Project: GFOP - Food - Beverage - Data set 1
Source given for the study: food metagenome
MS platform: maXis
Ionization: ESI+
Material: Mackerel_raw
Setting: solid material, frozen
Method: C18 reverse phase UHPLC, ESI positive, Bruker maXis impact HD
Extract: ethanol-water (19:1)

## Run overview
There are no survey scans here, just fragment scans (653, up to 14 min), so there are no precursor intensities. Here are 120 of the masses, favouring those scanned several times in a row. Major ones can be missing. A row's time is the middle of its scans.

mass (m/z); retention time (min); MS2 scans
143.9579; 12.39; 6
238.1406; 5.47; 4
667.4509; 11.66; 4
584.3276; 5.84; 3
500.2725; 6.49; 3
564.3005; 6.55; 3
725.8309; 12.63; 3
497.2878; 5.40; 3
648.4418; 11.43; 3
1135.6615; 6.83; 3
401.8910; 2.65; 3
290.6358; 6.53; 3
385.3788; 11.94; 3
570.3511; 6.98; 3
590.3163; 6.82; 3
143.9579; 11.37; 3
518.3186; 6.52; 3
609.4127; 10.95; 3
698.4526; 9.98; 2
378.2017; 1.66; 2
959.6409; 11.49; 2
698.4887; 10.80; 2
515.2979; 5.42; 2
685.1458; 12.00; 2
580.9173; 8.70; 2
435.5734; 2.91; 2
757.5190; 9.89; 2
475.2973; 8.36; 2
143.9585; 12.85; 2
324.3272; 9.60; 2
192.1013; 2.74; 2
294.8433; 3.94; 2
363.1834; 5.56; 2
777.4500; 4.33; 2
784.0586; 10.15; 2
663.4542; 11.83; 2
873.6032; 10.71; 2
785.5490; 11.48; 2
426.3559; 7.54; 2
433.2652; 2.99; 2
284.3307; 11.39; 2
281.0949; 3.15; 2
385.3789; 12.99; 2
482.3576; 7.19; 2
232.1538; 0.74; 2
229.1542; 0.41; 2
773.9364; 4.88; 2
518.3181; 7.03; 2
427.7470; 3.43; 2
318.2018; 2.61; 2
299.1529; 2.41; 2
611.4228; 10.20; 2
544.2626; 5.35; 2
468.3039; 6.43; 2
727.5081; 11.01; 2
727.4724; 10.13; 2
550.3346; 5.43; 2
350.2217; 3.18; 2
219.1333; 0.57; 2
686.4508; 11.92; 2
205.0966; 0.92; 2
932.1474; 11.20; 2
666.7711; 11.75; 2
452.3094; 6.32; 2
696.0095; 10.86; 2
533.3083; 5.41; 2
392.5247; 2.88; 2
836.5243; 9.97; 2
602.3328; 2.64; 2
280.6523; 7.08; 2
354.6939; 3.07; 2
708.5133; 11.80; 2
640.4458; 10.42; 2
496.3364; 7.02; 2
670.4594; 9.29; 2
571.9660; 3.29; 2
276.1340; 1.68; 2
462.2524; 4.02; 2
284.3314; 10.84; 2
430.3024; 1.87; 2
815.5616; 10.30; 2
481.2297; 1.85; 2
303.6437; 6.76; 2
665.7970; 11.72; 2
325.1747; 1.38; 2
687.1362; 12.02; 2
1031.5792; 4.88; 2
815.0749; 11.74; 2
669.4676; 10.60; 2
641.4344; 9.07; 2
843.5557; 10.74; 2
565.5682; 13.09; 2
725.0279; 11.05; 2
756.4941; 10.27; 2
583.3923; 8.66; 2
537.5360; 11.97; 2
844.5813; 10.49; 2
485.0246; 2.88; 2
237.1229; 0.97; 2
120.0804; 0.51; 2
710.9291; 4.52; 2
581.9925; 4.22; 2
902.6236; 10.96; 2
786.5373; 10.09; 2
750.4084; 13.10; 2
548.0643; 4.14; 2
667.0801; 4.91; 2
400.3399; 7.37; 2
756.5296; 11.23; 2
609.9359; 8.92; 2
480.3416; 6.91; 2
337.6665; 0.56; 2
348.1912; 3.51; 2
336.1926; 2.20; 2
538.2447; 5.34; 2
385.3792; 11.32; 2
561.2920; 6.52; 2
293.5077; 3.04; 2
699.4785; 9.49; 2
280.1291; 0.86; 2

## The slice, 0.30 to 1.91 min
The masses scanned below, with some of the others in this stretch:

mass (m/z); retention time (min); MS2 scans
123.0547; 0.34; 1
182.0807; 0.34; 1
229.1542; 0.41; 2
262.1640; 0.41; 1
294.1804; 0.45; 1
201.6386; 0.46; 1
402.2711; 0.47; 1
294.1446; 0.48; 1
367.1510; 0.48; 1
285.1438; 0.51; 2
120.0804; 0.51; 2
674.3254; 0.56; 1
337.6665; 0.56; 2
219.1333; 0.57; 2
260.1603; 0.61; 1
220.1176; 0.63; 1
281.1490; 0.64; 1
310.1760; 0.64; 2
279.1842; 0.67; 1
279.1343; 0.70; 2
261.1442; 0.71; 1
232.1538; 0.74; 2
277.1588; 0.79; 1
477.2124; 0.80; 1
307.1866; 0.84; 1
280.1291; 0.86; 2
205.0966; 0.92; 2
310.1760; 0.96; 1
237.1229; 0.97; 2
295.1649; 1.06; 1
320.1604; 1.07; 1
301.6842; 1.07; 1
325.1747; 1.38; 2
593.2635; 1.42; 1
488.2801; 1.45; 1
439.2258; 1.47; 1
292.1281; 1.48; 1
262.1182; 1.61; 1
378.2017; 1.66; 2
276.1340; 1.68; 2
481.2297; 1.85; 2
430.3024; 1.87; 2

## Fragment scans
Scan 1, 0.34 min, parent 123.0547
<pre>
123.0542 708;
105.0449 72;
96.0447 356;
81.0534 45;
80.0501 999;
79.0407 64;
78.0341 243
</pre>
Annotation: Nicotinamide, NC(=O)c1cccnc1; C6H6N2O, [M+H]+. No standard was run. Estimated probability 0.91. Class: Pyridines and derivatives.
Peaks:
  123.0542 C6H7N2O+ precursor
  105.0449 C6H5N2+ loss of H2O
  96.0447 C5H6NO+ loss of HCN
  80.0501 C5H6N+ loss of HNCO
  78.0341 C5H4N+ loss of CH3NO
Structure candidates for C6H6N2O [M+H]+, most likely first:
  Nicotinamide, NC(=O)c1cccnc1 0.91
  other 0.09

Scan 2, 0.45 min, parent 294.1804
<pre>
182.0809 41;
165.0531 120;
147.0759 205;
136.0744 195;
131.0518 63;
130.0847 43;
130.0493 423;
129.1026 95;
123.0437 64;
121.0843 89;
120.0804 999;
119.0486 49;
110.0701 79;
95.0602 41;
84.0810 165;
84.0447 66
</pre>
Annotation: C15H24N3O3+; most likely C15H23N3O3 as [M+H]+. No structure assigned. Estimated probability 0.88. Class: Carboxylic acids and derivatives.
Peaks:
  182.0809 C9H12NO3+ loss of C6H12N2
  165.0531 C9H9O3+ loss of C6H15N3
  147.0759 C5H11N2O3+ loss of C10H13N
  136.0744 C8H10NO+ loss of C7H14N2O2
  130.0847 C6H12NO2+ loss of C9H12N2O
  130.0493 C5H8NO3+ loss of C10H16N2
  129.1026 C6H13N2O+ loss of C9H11NO2
  123.0437 C7H7O2+ loss of C8H17N3O
  120.0804 C8H10N+ loss of C7H14N2O3
  119.0486 C8H7O+ loss of C7H17N3O2
  110.0701 C5H8N3+ loss of C10H16O3
  95.0602 C5H7N2+ loss of C10H17NO3
  84.0810 C5H10N+
  84.0447 C4H6NO+
Structure candidates for C15H23N3O3 [M+H]+, most likely first:
  phenylalanyllysine, NCCCCC(NC(=O)C(N)Cc1ccccc1)C(=O)O 0.39
  Lysylphenylalanine, NCCCCC(N)C(=O)NC(Cc1ccccc1)C(=O)O 0.25
  NC(CCCCNC(=O)C(N)Cc1ccccc1)C(=O)O 0.03
  other 0.33

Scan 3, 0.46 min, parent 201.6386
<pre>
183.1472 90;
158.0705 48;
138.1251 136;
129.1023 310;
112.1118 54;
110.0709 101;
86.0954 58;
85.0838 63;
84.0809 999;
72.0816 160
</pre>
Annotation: No annotation.

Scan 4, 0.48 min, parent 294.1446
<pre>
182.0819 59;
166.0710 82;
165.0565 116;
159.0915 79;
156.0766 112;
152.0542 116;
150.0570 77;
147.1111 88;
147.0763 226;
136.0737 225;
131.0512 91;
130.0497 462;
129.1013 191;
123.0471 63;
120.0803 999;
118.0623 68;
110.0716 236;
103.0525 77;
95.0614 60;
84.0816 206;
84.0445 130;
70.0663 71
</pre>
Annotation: Level 3: C14H19N3O4 | [M+H]+ | Phe-Gln or isomer | NC(=O)CCC(NC(=O)C(N)Cc1ccccc1)C(=O)O. Belongs to Organic acids and derivatives > Carboxylic acids and derivatives.
Peaks:
  147.0763 C5H11N2O3+ loss of C9H9NO
  136.0737 C8H10NO+ loss of C6H10N2O3
  130.0497 C5H8NO3+ loss of C9H12N2O
  129.1013 C6H13N2O+ loss of C8H7NO3
  120.0803 C8H10N+ loss of C6H10N2O4
  84.0445 C4H6NO+

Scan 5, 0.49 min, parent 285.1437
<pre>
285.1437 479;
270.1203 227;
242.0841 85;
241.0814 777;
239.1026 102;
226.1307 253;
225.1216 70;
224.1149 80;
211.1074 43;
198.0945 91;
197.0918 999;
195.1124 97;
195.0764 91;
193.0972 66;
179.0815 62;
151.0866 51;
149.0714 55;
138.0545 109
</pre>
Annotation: C13H20N2O5, [M+H]+: Palythene or an isomer (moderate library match). CC=CNC1=C(OC)C(=NCC(=O)O)CC(O)(CO)C1 The spectrum does not separate it from CCC=NC1=C(OC)C(=NCC(=O)O)CC(O)(CO)C1. Class: Carboxylic acids and derivatives.
Peaks:
  285.1437 C13H21N2O5+ precursor
  241.0814 C10H13N2O5+ loss of C3H8
  239.1026 C11H15N2O4+ loss of C2H6O
  197.0918 C9H13N2O3+ loss of C4H8O2
  195.1124 C10H15N2O2+ loss of C3H6O3
  179.0815 C9H11N2O2+ loss of C4H10O3
  138.0545 C7H8NO2+ loss of C6H13NO3

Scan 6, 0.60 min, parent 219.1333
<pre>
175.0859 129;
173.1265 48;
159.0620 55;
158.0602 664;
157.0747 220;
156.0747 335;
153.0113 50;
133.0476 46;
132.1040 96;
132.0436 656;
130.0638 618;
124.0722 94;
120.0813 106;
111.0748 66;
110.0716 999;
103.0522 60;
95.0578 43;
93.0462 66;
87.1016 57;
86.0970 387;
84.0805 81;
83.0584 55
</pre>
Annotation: Composition C9H19N2O4+; not identified further. Estimated probability 0.99. Class: Carboxylic acids and derivatives.
Peaks:
  173.1265 C8H17N2O2+ loss of CH2O2
  130.0638 C9H8N+
  120.0813 C8H10N+
  103.0522 C8H7+
  95.0578 C5H7N2+
  86.0970 C5H12N+ loss of C4H7NO4
  84.0805 C5H10N+ loss of C4H9NO4
  83.0584 C4H7N2+ loss of C5H12O4

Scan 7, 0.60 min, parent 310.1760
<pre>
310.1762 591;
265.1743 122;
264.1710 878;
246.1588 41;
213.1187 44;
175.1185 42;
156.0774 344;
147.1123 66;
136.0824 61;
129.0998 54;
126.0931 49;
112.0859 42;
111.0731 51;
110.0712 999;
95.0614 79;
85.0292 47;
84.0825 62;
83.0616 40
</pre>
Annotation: Level 3: related to the [M+H]+ ion of a known compound, CCCCCCCCC(=O)NC(Cc1c[nH]cn1)C(=O)O, with +O -H2 (+13.9793 Da). Formula C15H23N3O4, [M+H]+. The scaffold is a hypothesis.
Peaks:
  310.1762 C15H24N3O4+ precursor
  264.1710 C14H22N3O2+ loss of CH2O2
  246.1588 C14H20N3O+ loss of CH2O2 + H2O
  129.0998 C6H13N2O+ loss of C9H11NO3
  112.0859 C5H10N3+ loss of C10H14O4
  110.0712 C5H8N3+
  95.0614 C5H7N2+
  85.0292 C4H5O2+
  83.0616 C4H7N2+

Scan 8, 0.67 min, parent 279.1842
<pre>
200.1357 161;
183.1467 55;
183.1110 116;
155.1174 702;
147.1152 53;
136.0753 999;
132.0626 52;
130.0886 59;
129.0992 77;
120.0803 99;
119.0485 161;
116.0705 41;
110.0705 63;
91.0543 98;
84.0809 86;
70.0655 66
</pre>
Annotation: Small ions: 84.0809 C5H10N+, 70.0655 C4H8N+.

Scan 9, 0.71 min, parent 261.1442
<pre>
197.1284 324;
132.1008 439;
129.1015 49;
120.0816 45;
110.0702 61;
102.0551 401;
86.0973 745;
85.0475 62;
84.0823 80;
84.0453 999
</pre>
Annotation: C11H21N2O5+; most likely C11H20N2O5 as [M+H]+. No structure assigned. Estimated probability 1.00. Class: Carboxylic acids and derivatives.
Peaks:
  197.1284 C10H17N2O2+ loss of CH2O2 + H2O
  132.1008 C6H14NO2+ loss of C5H7NO3
  129.1015 C6H13N2O+ loss of C5H8O4
  120.0816 C8H10N+
  102.0551 C4H8NO2+ loss of C7H13NO3
  86.0973 C5H12N+ loss of C6H9NO5
  84.0453 C4H6NO+ loss of C7H15NO4
Structure candidates for C11H20N2O5 [M+H]+, most likely first:
  Glu-Leu, CC(C)CC(NC(=O)C(N)CCC(=O)O)C(=O)O 0.50
  glutamylisoleucine, CCC(C)C(NC(=O)C(N)CCC(=O)O)C(=O)O 0.04
  other 0.46

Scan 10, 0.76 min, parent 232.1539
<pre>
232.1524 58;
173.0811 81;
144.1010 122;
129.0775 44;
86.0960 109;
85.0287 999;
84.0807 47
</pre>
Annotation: [M+H]+ of CAR 4:0, C11H21NO4 (rule-based lipid annotation).
Peaks:
  232.1524 C11H22NO4+ precursor
  173.0811 C8H13O4+ loss of C3H9N
  144.1010 C7H14NO2+ loss of C4H8O2
  86.0960 C5H12N+ loss of C6H10O4
  85.0287 C4H5O2+ loss of C7H17NO2
  84.0807 C5H10N+ loss of C6H12O4

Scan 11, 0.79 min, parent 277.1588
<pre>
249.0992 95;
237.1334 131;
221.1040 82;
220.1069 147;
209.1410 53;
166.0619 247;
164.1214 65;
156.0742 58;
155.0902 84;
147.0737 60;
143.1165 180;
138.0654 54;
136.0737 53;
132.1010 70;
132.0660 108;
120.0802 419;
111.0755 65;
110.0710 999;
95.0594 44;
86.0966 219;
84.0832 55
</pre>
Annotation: Small ions: 86.0966 C5H12N+. Commonly read as 86.0966 (leucine or isoleucine immonium), though other structures fit.

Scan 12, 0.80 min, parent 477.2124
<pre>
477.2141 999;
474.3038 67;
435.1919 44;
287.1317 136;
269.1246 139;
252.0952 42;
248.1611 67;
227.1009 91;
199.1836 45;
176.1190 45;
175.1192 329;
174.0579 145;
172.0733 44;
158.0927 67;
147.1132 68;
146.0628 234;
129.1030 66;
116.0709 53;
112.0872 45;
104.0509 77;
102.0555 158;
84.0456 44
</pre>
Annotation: Ion formula probably C18H33N6O7S+. Estimated probability 0.68.
Peaks:
  477.2141 C18H33N6O7S+ precursor
  435.1919 C17H31N4O7S+ loss of CH2N2
  252.0952 C11H14N3O4+
  174.0579 C7H12NO2S+
  172.0733 C11H10NO+
  147.1132 C6H15N2O2+
  146.0628 C6H12NOS+
  129.1030 C6H13N2O+
  116.0709 C5H10NO2+
  112.0872 C5H10N3+
  104.0509 C4H10NS+
  102.0555 C4H8NO2+
  84.0456 C4H6NO+
Structure candidates for C18H32N6O7S [M+H]+, most likely first:
  CSCCC(NC(C)=O)C(=O)NC(CCC(=O)O)C(=O)NC(CCCNC(=N)N)C(=O)O (in silico) 0.12
  other 0.88

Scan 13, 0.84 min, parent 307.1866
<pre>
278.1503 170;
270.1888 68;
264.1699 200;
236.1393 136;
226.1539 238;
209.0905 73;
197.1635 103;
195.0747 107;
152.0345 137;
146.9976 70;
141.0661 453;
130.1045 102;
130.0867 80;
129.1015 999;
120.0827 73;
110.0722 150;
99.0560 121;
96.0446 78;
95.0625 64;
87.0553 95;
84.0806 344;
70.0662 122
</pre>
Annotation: Small ions: 99.0560 C4H7N2O+, 87.0553 C3H7N2O+, 84.0806 C5H10N+, 70.0662 C4H8N+. Commonly read as 84.0806 (lysine or pipecolate immonium), though other structures fit.

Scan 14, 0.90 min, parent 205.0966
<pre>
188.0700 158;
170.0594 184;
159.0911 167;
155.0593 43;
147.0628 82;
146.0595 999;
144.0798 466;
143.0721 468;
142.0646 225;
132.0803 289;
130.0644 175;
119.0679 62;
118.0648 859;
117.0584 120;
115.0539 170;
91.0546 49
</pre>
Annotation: [M+H]+ of Tryptophan (C11H12N2O2); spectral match. NC(Cc1c[nH]c2ccccc12)C(=O)O. Compound class: Organoheterocyclic compounds / Indoles and derivatives.
Peaks:
  188.0700 C11H10NO2+ loss of NH3
  170.0594 C11H8NO+ loss of H2O + NH3
  159.0911 C10H11N2+ tryptophan immonium
  146.0595 C9H8NO+ loss of C2H5NO
  144.0798 C10H10N+ loss of CH3NO2
  142.0646 C10H8N+ loss of CH5NO2
  132.0803 C9H10N+ loss of C2H3NO2
  130.0644 C9H8N+ indolylmethyl (quinolinium)
  118.0648 C8H8N+ loss of C3H5NO2
  115.0539 C9H7+ loss of C2H6N2O2
  91.0546 C7H7+ loss of C4H6N2O2

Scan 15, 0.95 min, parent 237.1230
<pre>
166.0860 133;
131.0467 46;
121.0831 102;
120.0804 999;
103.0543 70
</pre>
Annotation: C12H17N2O3+; most likely C12H16N2O3 as [M+H]+. No structure assigned. Estimated probability 0.97. Class: Carboxylic acids and derivatives.
Peaks:
  166.0860 C9H12NO2+ loss of C3H5NO
  131.0467 C9H7O+ loss of C3H10N2O2
  120.0804 C8H10N+ loss of C4H7NO3
  103.0543 C8H7+ loss of C4H10N2O3
Structure candidates for C12H16N2O3 [M+H]+, most likely first:
  2-(ethylcarbamoylamino)-3-phenylpropanoic acid, CCNC(=O)NC(Cc1ccccc1)C(=O)O 0.14
  Ala-phe, CC(N)C(=O)NC(Cc1ccccc1)C(=O)O 0.11
  beta-Ala-Phe, NCCC(=O)NC(Cc1ccccc1)C(=O)O 0.05
  other 0.70

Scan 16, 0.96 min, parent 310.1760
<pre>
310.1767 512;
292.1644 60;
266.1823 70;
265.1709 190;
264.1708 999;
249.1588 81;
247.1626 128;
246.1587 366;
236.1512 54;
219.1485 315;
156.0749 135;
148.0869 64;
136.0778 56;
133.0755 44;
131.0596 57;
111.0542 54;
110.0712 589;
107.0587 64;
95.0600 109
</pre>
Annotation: C15H24N3O4+; most likely C15H23N3O4 as [M+H]+. No structure assigned. Estimated probability 0.87. Class: Carboxylic acids and derivatives.
Peaks:
  310.1767 C15H24N3O4+ precursor
  292.1644 C15H22N3O3+ loss of H2O
  266.1823 C14H24N3O2+ loss of CO2
  264.1708 C14H22N3O2+ loss of CH2O2
  249.1588 C14H21N2O2+ loss of CH3NO2
  246.1587 C14H20N3O+ loss of CH2O2 + H2O
  219.1485 C13H19N2O+ loss of C2H5NO3
  156.0749 C6H10N3O2+ loss of C9H14O2
  148.0869 C8H10N3+ loss of C7H14O4
  133.0755 C8H9N2+ loss of C7H15NO4
  131.0596 C8H7N2+ loss of C7H17NO4
  111.0542 C5H7N2O+ loss of C10H17NO3
  110.0712 C5H8N3+
  107.0587 C6H7N2+
  95.0600 C5H7N2+

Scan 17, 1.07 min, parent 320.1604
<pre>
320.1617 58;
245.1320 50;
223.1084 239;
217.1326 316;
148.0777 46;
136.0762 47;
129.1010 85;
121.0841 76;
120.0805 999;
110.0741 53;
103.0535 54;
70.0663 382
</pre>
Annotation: [M+H]+ of C16H21N3O4; probably Pro-Phe-Gly, O=C(O)CNC(=O)C(Cc1ccccc1)NC(=O)C1CCCN1 or a near isomer. Estimated probability 0.72. Class: Polypeptides.
Peaks:
  320.1617 C16H22N3O4+ precursor
  217.1326 C13H17N2O+ loss of C3H5NO3
  136.0762 C8H10NO+ loss of C8H12N2O3
  129.1010 C6H13N2O+ loss of C10H9NO3
  120.0805 C8H10N+
  103.0535 C8H7+
  70.0663 C4H8N+

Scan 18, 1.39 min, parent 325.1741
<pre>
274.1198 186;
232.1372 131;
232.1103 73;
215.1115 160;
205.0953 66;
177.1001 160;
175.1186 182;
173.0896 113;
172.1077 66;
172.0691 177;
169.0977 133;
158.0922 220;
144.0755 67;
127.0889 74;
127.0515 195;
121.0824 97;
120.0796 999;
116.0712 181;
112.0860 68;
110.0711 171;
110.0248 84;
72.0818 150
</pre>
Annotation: Small ions: 116.0712 C5H10NO2+, 72.0818 C4H10N+.

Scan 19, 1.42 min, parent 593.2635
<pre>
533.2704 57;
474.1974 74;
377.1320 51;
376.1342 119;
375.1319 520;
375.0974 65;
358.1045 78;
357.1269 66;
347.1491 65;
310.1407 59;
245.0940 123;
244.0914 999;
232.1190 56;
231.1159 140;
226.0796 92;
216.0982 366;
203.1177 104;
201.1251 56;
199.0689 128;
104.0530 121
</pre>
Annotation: Formula candidates: C28H41N4O8S+, score 0.21.

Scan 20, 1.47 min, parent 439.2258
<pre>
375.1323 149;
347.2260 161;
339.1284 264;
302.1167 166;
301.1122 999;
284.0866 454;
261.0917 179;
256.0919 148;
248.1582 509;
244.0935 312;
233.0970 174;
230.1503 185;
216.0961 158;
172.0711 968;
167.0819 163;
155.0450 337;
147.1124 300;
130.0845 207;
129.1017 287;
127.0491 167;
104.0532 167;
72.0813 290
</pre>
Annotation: Small ions: 72.0813 C4H10N+.

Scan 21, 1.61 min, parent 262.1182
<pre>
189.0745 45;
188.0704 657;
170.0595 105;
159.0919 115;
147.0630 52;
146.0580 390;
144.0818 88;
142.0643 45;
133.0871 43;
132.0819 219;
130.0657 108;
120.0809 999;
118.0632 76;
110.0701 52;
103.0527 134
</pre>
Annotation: [M+H]+ of C13H15N3O3; probably Glycyl-tryptophan, NCC(=O)NC(Cc1c[nH]c2ccccc12)C(=O)O or a near isomer. Estimated probability 0.70. Class: Carboxylic acids and derivatives.
Peaks:
  188.0704 C11H10NO2+ loss of C2H6N2O
  170.0595 C11H8NO+ loss of C2H8N2O2
  159.0919 C10H11N2+ loss of C3H5NO3
  146.0580 C9H8NO+ loss of C4H8N2O2
  142.0643 C10H8N+ loss of C3H8N2O3
  130.0657 C9H8N+ loss of C4H8N2O3
  120.0809 C8H10N+ loss of C5H6N2O3
  118.0632 C8H8N+ loss of C5H8N2O3
  110.0701 C5H8N3+ loss of C8H8O3
  103.0527 C8H7+ loss of C5H9N3O3

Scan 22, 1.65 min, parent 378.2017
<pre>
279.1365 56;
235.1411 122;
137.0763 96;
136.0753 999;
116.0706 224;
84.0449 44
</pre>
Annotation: [M+H]+ of C19H27N3O5; probably Tyr-Val-Pro, CC(C)C(NC(=O)C(N)Cc1ccc(O)cc1)C(=O)N1CCCC1C(=O)O or a near isomer. Estimated probability 0.78. Class: Carboxylic acids and derivatives.
Peaks:
  235.1411 C13H19N2O2+ loss of C6H9NO3
  136.0753 C8H10NO+
  116.0706 C5H10NO2+
  84.0449 C4H6NO+

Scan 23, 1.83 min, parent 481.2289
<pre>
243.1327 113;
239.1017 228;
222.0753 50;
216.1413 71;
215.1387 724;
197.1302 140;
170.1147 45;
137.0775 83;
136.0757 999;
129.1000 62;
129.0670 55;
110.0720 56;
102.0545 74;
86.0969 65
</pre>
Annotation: Composition C22H33N4O8+; not identified further. Estimated probability 0.97. Class: Polypeptides.
Peaks:
  243.1327 C11H19N2O4+
  239.1017 C11H15N2O4+
  222.0753 C11H12NO4+
  215.1387 C10H19N2O3+
  197.1302 C15H17+
  136.0757 C8H10NO+
  129.1000 C6H13N2O+
  129.0670 C10H9+
  102.0545 C4H8NO2+
  86.0969 C5H12N+

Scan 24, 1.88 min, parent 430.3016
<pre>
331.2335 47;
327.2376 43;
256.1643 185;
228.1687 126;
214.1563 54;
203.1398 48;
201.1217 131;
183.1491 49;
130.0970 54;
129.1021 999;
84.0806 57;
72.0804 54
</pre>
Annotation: Small ions: 84.0806 C5H10N+, 72.0804 C4H10N+.

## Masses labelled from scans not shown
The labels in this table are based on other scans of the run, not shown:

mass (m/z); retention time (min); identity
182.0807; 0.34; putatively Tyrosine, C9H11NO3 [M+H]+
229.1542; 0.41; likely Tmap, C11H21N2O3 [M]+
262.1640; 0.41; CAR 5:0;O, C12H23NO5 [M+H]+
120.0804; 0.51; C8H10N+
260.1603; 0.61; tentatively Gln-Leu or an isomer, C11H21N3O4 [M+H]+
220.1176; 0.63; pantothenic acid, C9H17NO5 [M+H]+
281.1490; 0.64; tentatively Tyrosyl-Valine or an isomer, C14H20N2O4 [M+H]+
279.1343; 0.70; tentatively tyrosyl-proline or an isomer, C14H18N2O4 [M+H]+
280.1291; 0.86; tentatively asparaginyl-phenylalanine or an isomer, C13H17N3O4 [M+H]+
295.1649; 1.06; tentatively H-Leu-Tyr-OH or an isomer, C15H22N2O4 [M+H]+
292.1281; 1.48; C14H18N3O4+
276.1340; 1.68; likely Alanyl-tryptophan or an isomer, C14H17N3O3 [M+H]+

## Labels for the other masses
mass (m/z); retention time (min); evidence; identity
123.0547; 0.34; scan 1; Nicotinamide, C6H6N2O [M+H]+
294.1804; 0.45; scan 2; probably C15H23N3O3 [M+H]+
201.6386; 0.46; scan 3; unknown
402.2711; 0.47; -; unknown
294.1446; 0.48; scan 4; tentatively Phe-Gln or an isomer, C14H19N3O4 [M+H]+
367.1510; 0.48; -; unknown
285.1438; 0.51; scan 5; tentatively Palythene or an isomer, C13H20N2O5 [M+H]+
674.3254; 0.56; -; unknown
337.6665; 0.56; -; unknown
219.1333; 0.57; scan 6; C9H19N2O4+
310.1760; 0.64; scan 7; probably C15H23N3O4 [M+H]+
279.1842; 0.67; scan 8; unknown
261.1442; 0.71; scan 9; probably C11H20N2O5 [M+H]+
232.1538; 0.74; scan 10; CAR 4:0, C11H21NO4 [M+H]+
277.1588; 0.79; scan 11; unknown
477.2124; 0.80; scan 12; tentatively C18H33N6O7S+
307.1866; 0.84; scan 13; unknown
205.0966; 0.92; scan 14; putatively Tryptophan, C11H12N2O2 [M+H]+
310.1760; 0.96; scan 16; probably C15H23N3O4 [M+H]+
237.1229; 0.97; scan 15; probably C12H16N2O3 [M+H]+
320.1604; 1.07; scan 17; likely Pro-Phe-Gly or an isomer, C16H21N3O4 [M+H]+
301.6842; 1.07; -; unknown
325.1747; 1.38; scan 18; unknown
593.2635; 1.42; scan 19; unknown
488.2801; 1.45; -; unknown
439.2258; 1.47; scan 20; unknown
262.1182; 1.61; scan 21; likely Glycyl-tryptophan or an isomer, C13H15N3O3 [M+H]+
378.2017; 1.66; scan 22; likely Tyr-Val-Pro or an isomer, C19H27N3O5 [M+H]+
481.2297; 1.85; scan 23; C22H33N4O8+
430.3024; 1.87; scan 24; unknown